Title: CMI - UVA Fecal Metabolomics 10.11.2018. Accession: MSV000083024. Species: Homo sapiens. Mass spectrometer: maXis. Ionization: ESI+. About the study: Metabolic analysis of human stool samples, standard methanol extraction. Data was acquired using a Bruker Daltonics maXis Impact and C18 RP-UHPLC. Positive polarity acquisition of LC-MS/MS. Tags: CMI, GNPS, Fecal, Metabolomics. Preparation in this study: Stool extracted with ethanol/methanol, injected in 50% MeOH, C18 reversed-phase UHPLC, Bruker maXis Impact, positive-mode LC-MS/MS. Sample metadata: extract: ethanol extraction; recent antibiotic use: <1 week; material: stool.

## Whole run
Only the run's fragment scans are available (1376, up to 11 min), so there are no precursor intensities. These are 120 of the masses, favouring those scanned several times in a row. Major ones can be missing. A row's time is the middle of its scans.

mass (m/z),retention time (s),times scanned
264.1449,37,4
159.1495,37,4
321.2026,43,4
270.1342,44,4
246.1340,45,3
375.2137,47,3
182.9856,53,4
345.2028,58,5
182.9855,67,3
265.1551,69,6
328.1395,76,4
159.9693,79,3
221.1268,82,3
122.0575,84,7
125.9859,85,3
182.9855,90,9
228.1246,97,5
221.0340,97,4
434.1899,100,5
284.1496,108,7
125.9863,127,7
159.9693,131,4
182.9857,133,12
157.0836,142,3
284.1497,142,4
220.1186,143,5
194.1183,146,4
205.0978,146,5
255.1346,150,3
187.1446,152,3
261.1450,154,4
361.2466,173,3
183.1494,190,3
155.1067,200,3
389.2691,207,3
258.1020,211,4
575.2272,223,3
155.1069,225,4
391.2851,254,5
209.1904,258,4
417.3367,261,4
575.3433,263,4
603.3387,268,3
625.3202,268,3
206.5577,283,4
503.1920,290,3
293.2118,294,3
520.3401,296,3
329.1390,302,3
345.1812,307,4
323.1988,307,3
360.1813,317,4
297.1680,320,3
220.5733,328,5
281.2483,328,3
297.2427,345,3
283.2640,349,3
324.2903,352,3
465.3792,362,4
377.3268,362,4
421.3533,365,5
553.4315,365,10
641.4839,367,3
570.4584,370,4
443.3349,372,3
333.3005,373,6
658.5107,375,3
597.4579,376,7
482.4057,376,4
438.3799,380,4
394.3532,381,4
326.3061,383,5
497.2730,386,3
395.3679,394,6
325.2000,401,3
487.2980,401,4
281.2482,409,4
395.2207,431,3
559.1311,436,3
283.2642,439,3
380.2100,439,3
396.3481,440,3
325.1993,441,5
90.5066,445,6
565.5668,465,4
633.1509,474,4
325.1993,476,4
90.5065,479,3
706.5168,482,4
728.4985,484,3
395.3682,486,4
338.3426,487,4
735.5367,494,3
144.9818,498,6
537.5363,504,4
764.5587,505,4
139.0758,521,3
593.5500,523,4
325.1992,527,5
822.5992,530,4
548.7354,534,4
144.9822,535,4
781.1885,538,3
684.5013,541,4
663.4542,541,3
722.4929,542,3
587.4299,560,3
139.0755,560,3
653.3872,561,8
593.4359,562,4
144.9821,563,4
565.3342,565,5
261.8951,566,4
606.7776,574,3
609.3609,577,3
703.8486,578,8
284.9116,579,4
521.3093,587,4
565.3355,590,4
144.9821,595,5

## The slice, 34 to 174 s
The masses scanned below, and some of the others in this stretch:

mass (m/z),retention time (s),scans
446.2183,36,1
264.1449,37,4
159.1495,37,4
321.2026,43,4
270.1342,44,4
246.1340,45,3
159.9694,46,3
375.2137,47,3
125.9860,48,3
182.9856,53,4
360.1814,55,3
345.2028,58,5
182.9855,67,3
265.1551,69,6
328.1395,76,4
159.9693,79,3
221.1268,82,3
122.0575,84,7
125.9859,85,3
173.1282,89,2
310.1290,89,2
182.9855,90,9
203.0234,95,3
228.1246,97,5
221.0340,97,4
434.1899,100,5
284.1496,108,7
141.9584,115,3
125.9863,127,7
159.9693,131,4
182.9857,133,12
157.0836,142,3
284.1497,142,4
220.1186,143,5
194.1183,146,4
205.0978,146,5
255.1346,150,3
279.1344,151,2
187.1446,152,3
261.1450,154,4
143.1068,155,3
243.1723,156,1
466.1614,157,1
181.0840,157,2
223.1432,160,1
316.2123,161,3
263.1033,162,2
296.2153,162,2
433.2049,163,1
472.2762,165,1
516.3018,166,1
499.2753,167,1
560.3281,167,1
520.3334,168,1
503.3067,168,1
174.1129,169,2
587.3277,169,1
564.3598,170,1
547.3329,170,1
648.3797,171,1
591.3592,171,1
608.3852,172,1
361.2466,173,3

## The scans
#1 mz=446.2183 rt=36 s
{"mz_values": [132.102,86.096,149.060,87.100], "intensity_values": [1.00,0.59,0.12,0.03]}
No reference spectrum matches. No confident formula. Low-mass fragments fit 132.102 C6H14NO2+, 86.096 C5H12N+. Commonly read as 86.096 (leucine or isoleucine immonium), though other structures fit.

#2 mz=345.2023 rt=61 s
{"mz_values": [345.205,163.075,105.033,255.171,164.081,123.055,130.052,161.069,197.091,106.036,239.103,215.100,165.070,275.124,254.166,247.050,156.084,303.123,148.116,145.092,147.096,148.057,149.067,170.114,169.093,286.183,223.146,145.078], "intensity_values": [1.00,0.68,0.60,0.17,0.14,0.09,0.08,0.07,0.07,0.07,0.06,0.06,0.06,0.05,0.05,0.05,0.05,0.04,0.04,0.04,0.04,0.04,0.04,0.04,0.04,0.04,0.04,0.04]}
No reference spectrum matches. Ranked ion formulas (unconfirmed): C16H29N2O6+ 0.27.

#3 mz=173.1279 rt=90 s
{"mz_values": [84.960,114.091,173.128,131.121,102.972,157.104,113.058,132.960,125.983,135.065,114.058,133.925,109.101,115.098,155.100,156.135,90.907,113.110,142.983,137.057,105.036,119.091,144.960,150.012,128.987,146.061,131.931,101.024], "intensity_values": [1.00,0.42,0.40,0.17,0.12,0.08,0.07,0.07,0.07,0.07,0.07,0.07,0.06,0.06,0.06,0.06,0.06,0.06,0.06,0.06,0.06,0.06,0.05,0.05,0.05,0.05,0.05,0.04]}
Tentative composition C8H17N2O2+. This scan alone may not settle the call. Much of the strong signal is not assigned to this ion.

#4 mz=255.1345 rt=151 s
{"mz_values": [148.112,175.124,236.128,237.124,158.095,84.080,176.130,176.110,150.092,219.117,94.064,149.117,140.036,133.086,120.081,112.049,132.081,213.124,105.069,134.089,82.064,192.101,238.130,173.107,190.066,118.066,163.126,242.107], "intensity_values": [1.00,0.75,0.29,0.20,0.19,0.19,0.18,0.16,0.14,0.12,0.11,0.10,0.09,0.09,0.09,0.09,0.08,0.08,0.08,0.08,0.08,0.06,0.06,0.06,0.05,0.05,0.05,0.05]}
C12H19N2O4+; most likely C12H18N2O4 as [M+H]+. No structure assigned. This scan alone may not settle the call. (p = 0.76).
Peak formulas, by exact mass: m/z 84.080 C5H10N+; m/z 94.064 C6H8N+; m/z 105.069 C8H9+; m/z 118.066 C8H8N+; m/z 120.081 C8H10N+; m/z 132.081 C9H10N+; m/z 133.086 C6H13O3+; m/z 148.112 C10H14N+; m/z 150.092 C9H12NO+; m/z 173.107 C11H13N2+; m/z 175.124 C11H15N2+ loss of CH4O4; m/z 213.124 C10H17N2O3+ loss of C2H2O; m/z 237.124 C12H17N2O3+ loss of H2O
Possible structures for C12H18N2O4 [M+H]+ (probability): pyrraline, NC(CCCCn1c(C=O)ccc1CO)C(=O)O: 0.34; something else: 0.66

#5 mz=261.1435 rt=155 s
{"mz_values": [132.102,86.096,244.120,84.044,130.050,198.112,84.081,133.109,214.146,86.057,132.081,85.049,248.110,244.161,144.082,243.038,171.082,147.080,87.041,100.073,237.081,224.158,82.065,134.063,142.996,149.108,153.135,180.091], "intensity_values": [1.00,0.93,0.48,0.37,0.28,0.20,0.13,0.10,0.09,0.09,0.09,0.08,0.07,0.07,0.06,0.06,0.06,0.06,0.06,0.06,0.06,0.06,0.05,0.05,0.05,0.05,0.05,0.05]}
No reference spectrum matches. No confident formula. Low-mass fragments fit 132.102 C6H14NO2+, 132.081 C9H10N+, 130.050 C5H8NO3+, 84.081 C5H10N+, 84.044 C4H6NO+, 82.065 C5H8N+. Commonly read as 84.044 (glutamate or glutamine fragment), though other structures fit.

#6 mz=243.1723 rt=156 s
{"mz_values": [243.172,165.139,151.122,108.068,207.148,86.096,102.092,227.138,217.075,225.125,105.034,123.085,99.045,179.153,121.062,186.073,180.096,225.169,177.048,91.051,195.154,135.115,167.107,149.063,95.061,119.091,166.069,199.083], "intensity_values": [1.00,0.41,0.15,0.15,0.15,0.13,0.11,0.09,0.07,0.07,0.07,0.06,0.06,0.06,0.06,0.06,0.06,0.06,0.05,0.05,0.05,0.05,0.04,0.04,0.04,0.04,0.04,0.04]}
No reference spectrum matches. No confident formula. Low-mass fragments fit 167.107 C10H15O2+, 165.139 C10H17N2+.

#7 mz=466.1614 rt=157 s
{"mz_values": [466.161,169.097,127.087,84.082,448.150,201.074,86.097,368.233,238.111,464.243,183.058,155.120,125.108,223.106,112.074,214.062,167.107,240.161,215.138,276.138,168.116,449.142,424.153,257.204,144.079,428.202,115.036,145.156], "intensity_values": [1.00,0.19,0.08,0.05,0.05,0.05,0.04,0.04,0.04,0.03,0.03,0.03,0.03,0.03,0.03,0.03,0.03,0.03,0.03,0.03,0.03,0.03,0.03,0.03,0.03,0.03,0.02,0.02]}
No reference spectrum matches. No confident formula. Losses from the precursor: H2O to 448.150. Low-mass fragments fit 169.097 C8H13N2O2+, 167.107 C10H15O2+, 127.087 C6H11N2O+.

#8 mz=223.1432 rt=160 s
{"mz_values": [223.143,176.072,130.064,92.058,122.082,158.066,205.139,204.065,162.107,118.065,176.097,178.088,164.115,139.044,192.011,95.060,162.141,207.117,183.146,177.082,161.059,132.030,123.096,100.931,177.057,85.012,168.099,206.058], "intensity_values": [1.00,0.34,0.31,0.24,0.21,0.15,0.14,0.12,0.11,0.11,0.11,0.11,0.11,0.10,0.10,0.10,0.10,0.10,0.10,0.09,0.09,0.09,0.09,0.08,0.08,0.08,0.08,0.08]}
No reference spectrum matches. No confident formula. Low-mass fragments fit 118.065 C8H8N+, 95.060 C5H7N2+.

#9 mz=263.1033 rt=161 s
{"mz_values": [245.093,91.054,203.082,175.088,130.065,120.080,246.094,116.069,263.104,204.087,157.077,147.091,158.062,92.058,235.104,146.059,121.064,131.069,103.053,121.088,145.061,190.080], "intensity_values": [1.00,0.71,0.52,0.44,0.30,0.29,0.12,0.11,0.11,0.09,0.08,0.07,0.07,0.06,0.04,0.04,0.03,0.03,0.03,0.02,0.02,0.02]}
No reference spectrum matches. No confident formula. Losses from the precursor: H2O to 245.093, C2H4O2 to 203.082. Low-mass fragments fit 130.065 C9H8N+, 91.054 C7H7+. Commonly read as 130.065 (indole methylene), 91.054 (benzyl or tropylium), though other structures fit.

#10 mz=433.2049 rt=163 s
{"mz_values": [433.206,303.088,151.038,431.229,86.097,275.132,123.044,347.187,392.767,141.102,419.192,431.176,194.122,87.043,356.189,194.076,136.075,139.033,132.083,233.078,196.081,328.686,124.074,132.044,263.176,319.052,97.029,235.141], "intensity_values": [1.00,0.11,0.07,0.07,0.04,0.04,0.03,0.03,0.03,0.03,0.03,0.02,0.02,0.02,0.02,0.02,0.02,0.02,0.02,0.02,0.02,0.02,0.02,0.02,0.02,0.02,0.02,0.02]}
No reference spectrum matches. No confident formula. Low-mass fragments fit 141.102 C7H13N2O+, 123.044 C7H7O2+, 97.029 C5H5O2+, 86.097 C5H12N+. Commonly read as 86.097 (leucine or isoleucine immonium), though other structures fit.

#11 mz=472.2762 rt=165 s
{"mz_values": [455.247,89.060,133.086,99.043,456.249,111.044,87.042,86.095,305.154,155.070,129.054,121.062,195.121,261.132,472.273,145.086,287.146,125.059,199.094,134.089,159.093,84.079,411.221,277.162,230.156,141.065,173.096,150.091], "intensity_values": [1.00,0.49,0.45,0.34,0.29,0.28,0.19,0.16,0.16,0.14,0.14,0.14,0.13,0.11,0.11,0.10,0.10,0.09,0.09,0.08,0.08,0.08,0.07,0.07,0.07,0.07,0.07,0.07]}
C20H42NO11+; most likely C20H38O11 as [M+NH4]+. No structure assigned. (p = 0.85).
Peak formulas, by exact mass: m/z 89.060 C4H9O2+; m/z 99.043 C5H7O2+; m/z 111.044 C6H7O2+; m/z 125.059 C7H9O2+; m/z 129.054 C6H9O3+; m/z 133.086 C6H13O3+; m/z 145.086 C7H13O3+; m/z 150.091 C9H12NO+; m/z 155.070 C8H11O3+; m/z 173.096 C12H13O+; m/z 455.247 C20H39O11+ loss of NH3; m/z 472.273 C20H42NO11+ (precursor)
Possible structures for C20H38O11 [M+NH4]+ (probability): OCCOCCOCCOCCOC=COC=COCCOCCOCCOCCO (in silico): 0.06; OCCOCCOCCOCCOC1COC2C(OCCOCCOCCO)COC12 (in silico): 0.04; something else: 0.90

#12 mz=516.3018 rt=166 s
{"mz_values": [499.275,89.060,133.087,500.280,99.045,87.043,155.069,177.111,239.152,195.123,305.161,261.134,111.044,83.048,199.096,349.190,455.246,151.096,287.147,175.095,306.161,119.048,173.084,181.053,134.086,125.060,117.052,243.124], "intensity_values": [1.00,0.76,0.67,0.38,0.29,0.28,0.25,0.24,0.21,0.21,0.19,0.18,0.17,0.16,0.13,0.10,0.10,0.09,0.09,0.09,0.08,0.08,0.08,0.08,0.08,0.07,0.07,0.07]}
Composition C22H46NO12+; not identified further. This scan alone may not settle the call. (p = 0.90).
Peak formulas, by exact mass: m/z 83.048 C5H7O+; m/z 87.043 C4H7O2+; m/z 89.060 C4H9O2+; m/z 99.045 C5H7O2+; m/z 111.044 C6H7O2+; m/z 125.060 C7H9O2+; m/z 133.087 C6H13O3+; m/z 151.096 C6H15O4+; m/z 155.069 C8H11O3+; m/z 195.123 C8H19O5+; m/z 239.152 C13H21NO3+•; m/z 243.124 C12H19O5+; m/z 499.275 C22H43O12+ loss of NH3

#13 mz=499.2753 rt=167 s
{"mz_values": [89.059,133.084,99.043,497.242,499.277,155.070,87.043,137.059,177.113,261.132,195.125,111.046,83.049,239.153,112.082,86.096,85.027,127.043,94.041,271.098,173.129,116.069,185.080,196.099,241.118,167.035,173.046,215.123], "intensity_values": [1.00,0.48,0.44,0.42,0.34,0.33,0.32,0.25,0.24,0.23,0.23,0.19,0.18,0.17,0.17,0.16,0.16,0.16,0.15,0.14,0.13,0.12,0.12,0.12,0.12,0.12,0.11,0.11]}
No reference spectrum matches. No confident formula. Low-mass fragments fit 89.059 C4H9O2+, 86.096 C5H12N+, 83.049 C5H7O+. Commonly read as 89.059 (polyethylene glycol unit), 86.096 (leucine or isoleucine immonium), though other structures fit.

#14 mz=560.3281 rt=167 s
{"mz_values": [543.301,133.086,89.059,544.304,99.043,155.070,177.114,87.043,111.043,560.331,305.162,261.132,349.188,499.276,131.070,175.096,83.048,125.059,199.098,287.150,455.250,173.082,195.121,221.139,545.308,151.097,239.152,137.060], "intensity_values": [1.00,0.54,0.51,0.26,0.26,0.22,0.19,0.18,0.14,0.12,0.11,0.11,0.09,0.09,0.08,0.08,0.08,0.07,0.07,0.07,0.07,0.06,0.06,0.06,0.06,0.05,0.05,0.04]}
C24H50NO13+; most likely C24H46O13 as [M+NH4]+. No structure assigned. (p = 0.98).
Peak formulas, by exact mass: m/z 83.048 C5H7O+; m/z 87.043 C4H7O2+; m/z 89.059 C4H9O2+; m/z 99.043 C5H7O2+; m/z 125.059 C7H9O2+; m/z 131.070 C6H11O3+; m/z 133.086 C6H13O3+; m/z 137.060 C8H9O2+; m/z 151.097 C6H15O4+; m/z 155.070 C8H11O3+; m/z 173.082 C8H13O4+; m/z 175.096 C8H15O4+; m/z 177.114 C11H15NO+•; m/z 221.139 C10H21O5+; m/z 305.162 C17H23NO4+•; m/z 455.250 C20H39O11+; m/z 499.276 C22H43O12+ loss of C2H7NO; m/z 543.301 C24H47O13+ loss of NH3; m/z 560.331 C24H50NO13+ (precursor)

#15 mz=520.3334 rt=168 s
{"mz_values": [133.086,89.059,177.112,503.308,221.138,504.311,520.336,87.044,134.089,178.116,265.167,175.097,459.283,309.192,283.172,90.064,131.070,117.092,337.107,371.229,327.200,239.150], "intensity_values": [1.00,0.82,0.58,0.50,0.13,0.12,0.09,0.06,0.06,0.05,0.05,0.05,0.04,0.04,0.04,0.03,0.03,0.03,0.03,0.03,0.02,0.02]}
C22H46O12, [M+NH4]+: undecaethylene glycol or an isomer (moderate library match). OCCOCCOCCOCCOCCOCCOCCOCCOCCOCCOCCO. (Organic oxygen compounds / Organooxygen compounds).
Peak formulas, by exact mass: m/z 87.044 C4H7O2+; m/z 89.059 C4H9O2+; m/z 131.070 C6H11O3+; m/z 133.086 C6H13O3+; m/z 175.097 C8H15O4+; m/z 177.112 C8H17O4+; m/z 221.138 C10H21O5+; m/z 503.308 C22H47O12+ loss of NH3; m/z 520.336 C22H50NO12+ (precursor)

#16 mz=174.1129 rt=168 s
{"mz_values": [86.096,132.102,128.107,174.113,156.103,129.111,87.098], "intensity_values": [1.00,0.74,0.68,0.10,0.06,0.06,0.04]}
[M+H]+ of N-acetyl-l-leucine (C8H15NO3); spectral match. CC(=O)NC(CC(C)C)C(=O)O No standard was run, so an isomer is possible. Belongs to Organic acids and derivatives > Carboxylic acids and derivatives.
Peak formulas, by exact mass: m/z 86.096 C5H12N+ loss of C3H4O3; m/z 128.107 C7H14NO+ loss of CH2O2; m/z 132.102 C6H14NO2+ loss of C2H2O; m/z 156.103 C8H14NO2+ loss of H2O; m/z 174.113 C8H16NO3+ (precursor)

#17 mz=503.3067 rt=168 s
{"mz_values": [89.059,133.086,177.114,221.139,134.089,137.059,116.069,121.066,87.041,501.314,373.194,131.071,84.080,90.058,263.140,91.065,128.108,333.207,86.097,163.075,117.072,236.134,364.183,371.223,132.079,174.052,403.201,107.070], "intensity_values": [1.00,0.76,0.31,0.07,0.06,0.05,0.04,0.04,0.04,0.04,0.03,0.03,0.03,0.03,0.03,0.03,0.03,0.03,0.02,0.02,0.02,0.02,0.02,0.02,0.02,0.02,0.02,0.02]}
Comes out with scan 15, and the two masses fit one molecule, C22H46O12, as [M+NH4]+ there and [M+H]+ here. So this ion is probably C22H47O12+.
Peak formulas, by exact mass: m/z 89.059 C4H9O2+; m/z 133.086 C6H13O3+; m/z 137.059 C8H9O2+; m/z 221.139 C10H21O5+
Possible structures for C22H46O12 [M+H]+ (probability): undecaethylene glycol, OCCOCCOCCOCCOCCOCCOCCOCCOCCOCCOCCO: 0.45; something else: 0.55

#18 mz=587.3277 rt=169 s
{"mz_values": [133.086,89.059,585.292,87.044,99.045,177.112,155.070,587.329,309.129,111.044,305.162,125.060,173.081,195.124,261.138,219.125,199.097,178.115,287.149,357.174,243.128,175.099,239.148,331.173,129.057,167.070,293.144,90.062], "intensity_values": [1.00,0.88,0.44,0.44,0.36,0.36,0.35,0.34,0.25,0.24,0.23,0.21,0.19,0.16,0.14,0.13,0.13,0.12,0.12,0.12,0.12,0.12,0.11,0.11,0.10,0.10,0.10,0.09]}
Tentative composition C26H51O14+. (p = 0.65).
Peak formulas, by exact mass: m/z 87.044 C4H7O2+; m/z 89.059 C4H9O2+; m/z 111.044 C6H7O2+; m/z 125.060 C7H9O2+; m/z 133.086 C6H13O3+; m/z 155.070 C8H11O3+; m/z 167.070 C9H11O3+; m/z 173.081 C8H13O4+; m/z 177.112 C8H17O4+; m/z 199.097 C10H15O4+; m/z 239.148 C10H23O6+; m/z 287.149 C14H23O6+; m/z 587.329 C26H51O14+ (precursor)
Possible structures for C26H50O14 [M+H]+ (probability): OCCOCCOCCOCCOCCOC1COC2C(OCCOCCOCCOCCOCCO)COC12 (in silico): 0.08; O=C(CCCCC(=O)OCCOCCOCCOCCOCCO)OCCOCCOCCOCCOCCO (in silico): 0.05; something else: 0.87

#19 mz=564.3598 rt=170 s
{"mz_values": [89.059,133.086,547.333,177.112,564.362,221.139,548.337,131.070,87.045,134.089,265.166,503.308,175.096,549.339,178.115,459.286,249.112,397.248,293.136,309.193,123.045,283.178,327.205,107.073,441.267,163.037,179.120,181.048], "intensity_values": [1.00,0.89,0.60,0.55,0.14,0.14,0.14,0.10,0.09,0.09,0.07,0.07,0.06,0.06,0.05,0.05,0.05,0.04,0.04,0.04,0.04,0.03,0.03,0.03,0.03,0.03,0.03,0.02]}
C24H50O13, seen as [M+NH4]+; assigned to dodecaethylene glycol, OCCOCCOCCOCCOCCOCCOCCOCCOCCOCCOCCOCCO. (p = 0.96). Class: Organooxygen compounds.
Peak formulas, by exact mass: m/z 87.045 C4H7O2+; m/z 89.059 C4H9O2+; m/z 131.070 C6H11O3+; m/z 133.086 C6H13O3+; m/z 175.096 C8H15O4+; m/z 177.112 C8H17O4+; m/z 221.139 C10H21O5+; m/z 249.112 C14H17O4+; m/z 503.308 C22H47O12+ loss of C2H7NO; m/z 547.333 C24H51O13+ loss of NH3; m/z 564.362 C24H54NO13+ (precursor)
Possible structures for C24H50O13 [M+NH4]+ (probability): dodecaethylene glycol, OCCOCCOCCOCCOCCOCCOCCOCCOCCOCCOCCOCCO: 0.96; something else: 0.04

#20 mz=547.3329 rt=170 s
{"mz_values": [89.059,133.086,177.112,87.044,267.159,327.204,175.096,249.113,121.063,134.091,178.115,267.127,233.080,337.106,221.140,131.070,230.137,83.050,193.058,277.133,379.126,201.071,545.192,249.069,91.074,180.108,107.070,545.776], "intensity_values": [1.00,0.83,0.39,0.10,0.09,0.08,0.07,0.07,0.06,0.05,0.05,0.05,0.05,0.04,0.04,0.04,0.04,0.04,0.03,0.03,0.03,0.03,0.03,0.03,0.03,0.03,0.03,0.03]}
Comes out with scan 19, and the two masses fit one molecule, C24H50O13, as [M+NH4]+ there and [M+H]+ here. [M+H]+ of C24H50O13, probably dodecaethylene glycol, OCCOCCOCCOCCOCCOCCOCCOCCOCCOCCOCCOCCO. (p = 0.79). Class: Organooxygen compounds.
Peak formulas, by exact mass: m/z 87.044 C4H7O2+; m/z 89.059 C4H9O2+; m/z 133.086 C6H13O3+; m/z 175.096 C8H15O4+; m/z 177.112 C8H17O4+; m/z 249.113 C14H17O4+; m/z 267.159 C15H23O4+
Possible structures for C24H50O13 [M+H]+ (probability): dodecaethylene glycol, OCCOCCOCCOCCOCCOCCOCCOCCOCCOCCOCCOCCO: 0.79; something else: 0.21

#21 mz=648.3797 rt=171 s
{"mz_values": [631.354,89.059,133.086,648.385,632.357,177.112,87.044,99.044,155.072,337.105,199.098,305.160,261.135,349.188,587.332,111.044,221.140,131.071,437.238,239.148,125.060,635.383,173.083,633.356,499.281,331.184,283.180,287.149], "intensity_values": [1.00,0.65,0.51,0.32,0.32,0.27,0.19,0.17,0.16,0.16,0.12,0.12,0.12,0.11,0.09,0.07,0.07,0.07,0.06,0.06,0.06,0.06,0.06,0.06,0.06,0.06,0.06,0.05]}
C28H58NO15+; most likely C28H54O15 as [M+NH4]+. No structure assigned. (p = 0.93).
Peak formulas, by exact mass: m/z 87.044 C4H7O2+; m/z 89.059 C4H9O2+; m/z 99.044 C5H7O2+; m/z 111.044 C6H7O2+; m/z 125.060 C7H9O2+; m/z 133.086 C6H13O3+; m/z 177.112 C8H17O4+; m/z 261.135 C15H19NO3+•; m/z 287.149 C14H23O6+; m/z 305.160 C14H25O7+; m/z 349.188 C19H27NO5+•; m/z 631.354 C28H55O15+ loss of NH3; m/z 648.385 C28H58NO15+ (precursor)
Possible structures for C28H54O15 [M+NH4]+ (probability): OCCOCCOCCOCCOCCOCCOC1COC2C(OCCOCCOCCOCCOCCO)COC12 (in silico): 0.08; O=C(O)CCCCC(=O)OCCOCCOCCOCCOCCOCCOCCOCCOCCOCCOCCO: 0.05; something else: 0.87

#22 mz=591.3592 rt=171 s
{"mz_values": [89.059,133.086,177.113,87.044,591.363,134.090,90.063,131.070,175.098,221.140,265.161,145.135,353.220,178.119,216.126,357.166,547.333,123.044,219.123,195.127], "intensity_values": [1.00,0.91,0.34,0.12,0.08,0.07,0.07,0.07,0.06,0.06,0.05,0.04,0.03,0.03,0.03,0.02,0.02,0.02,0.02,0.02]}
C26H54O14, seen as [M+H]+; assigned to HO-PEG13-OH, OCCOCCOCCOCCOCCOCCOCCOCCOCCOCCOCCOCCOCCO. (p = 0.93). Class: Organooxygen compounds.
Peak formulas, by exact mass: m/z 87.044 C4H7O2+; m/z 89.059 C4H9O2+; m/z 131.070 C6H11O3+; m/z 133.086 C6H13O3+; m/z 177.113 C8H17O4+; m/z 591.363 C26H55O14+ (precursor)
Possible structures for C26H54O14 [M+H]+ (probability): HO-PEG13-OH, OCCOCCOCCOCCOCCOCCOCCOCCOCCOCCOCCOCCOCCO: 0.93; something else: 0.07

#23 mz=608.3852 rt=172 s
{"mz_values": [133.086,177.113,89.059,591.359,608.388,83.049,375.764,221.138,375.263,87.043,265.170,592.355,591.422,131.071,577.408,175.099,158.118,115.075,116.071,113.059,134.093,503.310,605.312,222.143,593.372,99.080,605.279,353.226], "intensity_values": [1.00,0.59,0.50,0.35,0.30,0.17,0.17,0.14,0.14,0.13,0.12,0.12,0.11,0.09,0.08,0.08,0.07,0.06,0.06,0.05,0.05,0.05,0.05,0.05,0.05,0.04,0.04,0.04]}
Appears at about the same time as scan 22, and the two masses fit one molecule, C26H54O14, as [M+H]+ there and [M+NH4]+ here. [M+NH4]+ of C26H54O14, probably HO-PEG13-OH, OCCOCCOCCOCCOCCOCCOCCOCCOCCOCCOCCOCCOCCO. (p = 0.81). Class: Organooxygen compounds.
Peak formulas, by exact mass: m/z 83.049 C5H7O+; m/z 87.043 C4H7O2+; m/z 89.059 C4H9O2+; m/z 99.080 C6H11O+; m/z 113.059 C6H9O2+; m/z 115.075 C6H11O2+; m/z 133.086 C6H13O3+; m/z 158.118 C8H16NO2+; m/z 177.113 C8H17O4+; m/z 221.138 C10H21O5+; m/z 591.359 C26H55O14+ loss of NH3; m/z 592.355 C25H54NO14+ loss of CH4; m/z 608.388 C26H58NO14+ (precursor)
Possible structures for C26H54O14 [M+NH4]+ (probability): HO-PEG13-OH, OCCOCCOCCOCCOCCOCCOCCOCCOCCOCCOCCOCCOCCO: 0.81; something else: 0.19

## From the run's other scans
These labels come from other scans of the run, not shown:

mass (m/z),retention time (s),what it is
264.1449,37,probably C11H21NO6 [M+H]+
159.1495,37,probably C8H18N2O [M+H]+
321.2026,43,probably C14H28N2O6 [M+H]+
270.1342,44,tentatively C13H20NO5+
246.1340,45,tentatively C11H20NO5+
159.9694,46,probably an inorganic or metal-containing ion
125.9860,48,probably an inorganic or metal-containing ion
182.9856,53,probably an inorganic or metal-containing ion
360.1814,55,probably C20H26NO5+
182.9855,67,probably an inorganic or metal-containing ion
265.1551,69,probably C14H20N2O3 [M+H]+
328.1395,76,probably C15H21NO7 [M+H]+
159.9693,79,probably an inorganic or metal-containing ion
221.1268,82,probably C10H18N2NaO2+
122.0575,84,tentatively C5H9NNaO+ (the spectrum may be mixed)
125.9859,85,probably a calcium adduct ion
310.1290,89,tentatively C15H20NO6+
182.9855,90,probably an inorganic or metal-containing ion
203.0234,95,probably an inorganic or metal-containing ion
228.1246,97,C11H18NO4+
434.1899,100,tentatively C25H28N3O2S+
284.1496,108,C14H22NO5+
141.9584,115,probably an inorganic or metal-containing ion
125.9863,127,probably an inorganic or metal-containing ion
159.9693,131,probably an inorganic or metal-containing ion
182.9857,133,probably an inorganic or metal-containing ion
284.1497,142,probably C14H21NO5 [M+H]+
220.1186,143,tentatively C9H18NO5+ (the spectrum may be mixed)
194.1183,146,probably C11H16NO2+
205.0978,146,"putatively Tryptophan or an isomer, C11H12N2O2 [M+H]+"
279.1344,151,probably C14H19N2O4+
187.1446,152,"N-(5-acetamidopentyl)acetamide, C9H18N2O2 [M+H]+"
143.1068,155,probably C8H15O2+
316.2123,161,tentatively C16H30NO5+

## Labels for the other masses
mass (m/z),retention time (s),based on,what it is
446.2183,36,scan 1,unlabelled
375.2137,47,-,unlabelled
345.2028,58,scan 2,unlabelled
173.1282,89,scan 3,tentatively C8H17N2O2+ (the spectrum may be mixed)
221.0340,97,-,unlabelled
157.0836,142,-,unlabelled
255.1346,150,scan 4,probably C12H18N2O4 [M+H]+
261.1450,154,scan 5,unlabelled
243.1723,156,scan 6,unlabelled
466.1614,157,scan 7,unlabelled
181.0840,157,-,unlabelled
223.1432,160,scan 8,unlabelled
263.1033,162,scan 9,unlabelled
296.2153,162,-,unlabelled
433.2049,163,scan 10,unlabelled
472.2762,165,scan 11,probably C20H38O11 [M+NH4]+
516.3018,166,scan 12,probably C22H46NO12+
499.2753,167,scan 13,unlabelled
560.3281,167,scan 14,probably C24H46O13 [M+NH4]+
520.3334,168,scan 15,"tentatively undecaethylene glycol or an isomer, C22H46O12 [M+NH4]+, usually a lab contaminant"
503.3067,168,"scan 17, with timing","probably [M+H]+ of the molecule that gives 520.3334 (tentatively undecaethylene glycol or an isomer), usually a lab contaminant"
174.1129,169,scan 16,"putatively N-acetyl-l-leucine or an isomer, C8H15NO3 [M+H]+"
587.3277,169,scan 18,tentatively C26H51O14+
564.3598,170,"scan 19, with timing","probably [M+NH4]+ of the molecule that gives 547.3329 (likely dodecaethylene glycol), usually a lab contaminant"
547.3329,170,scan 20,"likely dodecaethylene glycol, C24H50O13 [M+H]+, usually a lab contaminant"
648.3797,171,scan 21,probably C28H54O15 [M+NH4]+
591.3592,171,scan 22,"HO-PEG13-OH, C26H54O14 [M+H]+, usually a lab contaminant"
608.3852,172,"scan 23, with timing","probably [M+NH4]+ of the molecule that gives 591.3592 (HO-PEG13-OH), usually a lab contaminant"
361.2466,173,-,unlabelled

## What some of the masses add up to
- At 168 s, 2 masses probably come from one molecule, tentatively undecaethylene glycol or an isomer (C22H46O12), usually a lab contaminant: 520.3334 [M+NH4]+ and 503.3067 [M+H]+.
- At 170 s, 2 masses probably come from one molecule, likely dodecaethylene glycol (C24H50O13), usually a lab contaminant: 547.3329 [M+H]+ and 564.3598 [M+NH4]+.
- At 171 s, 2 masses probably come from one molecule, HO-PEG13-OH (C26H54O14), usually a lab contaminant: 591.3592 [M+H]+ and 608.3852 [M+NH4]+.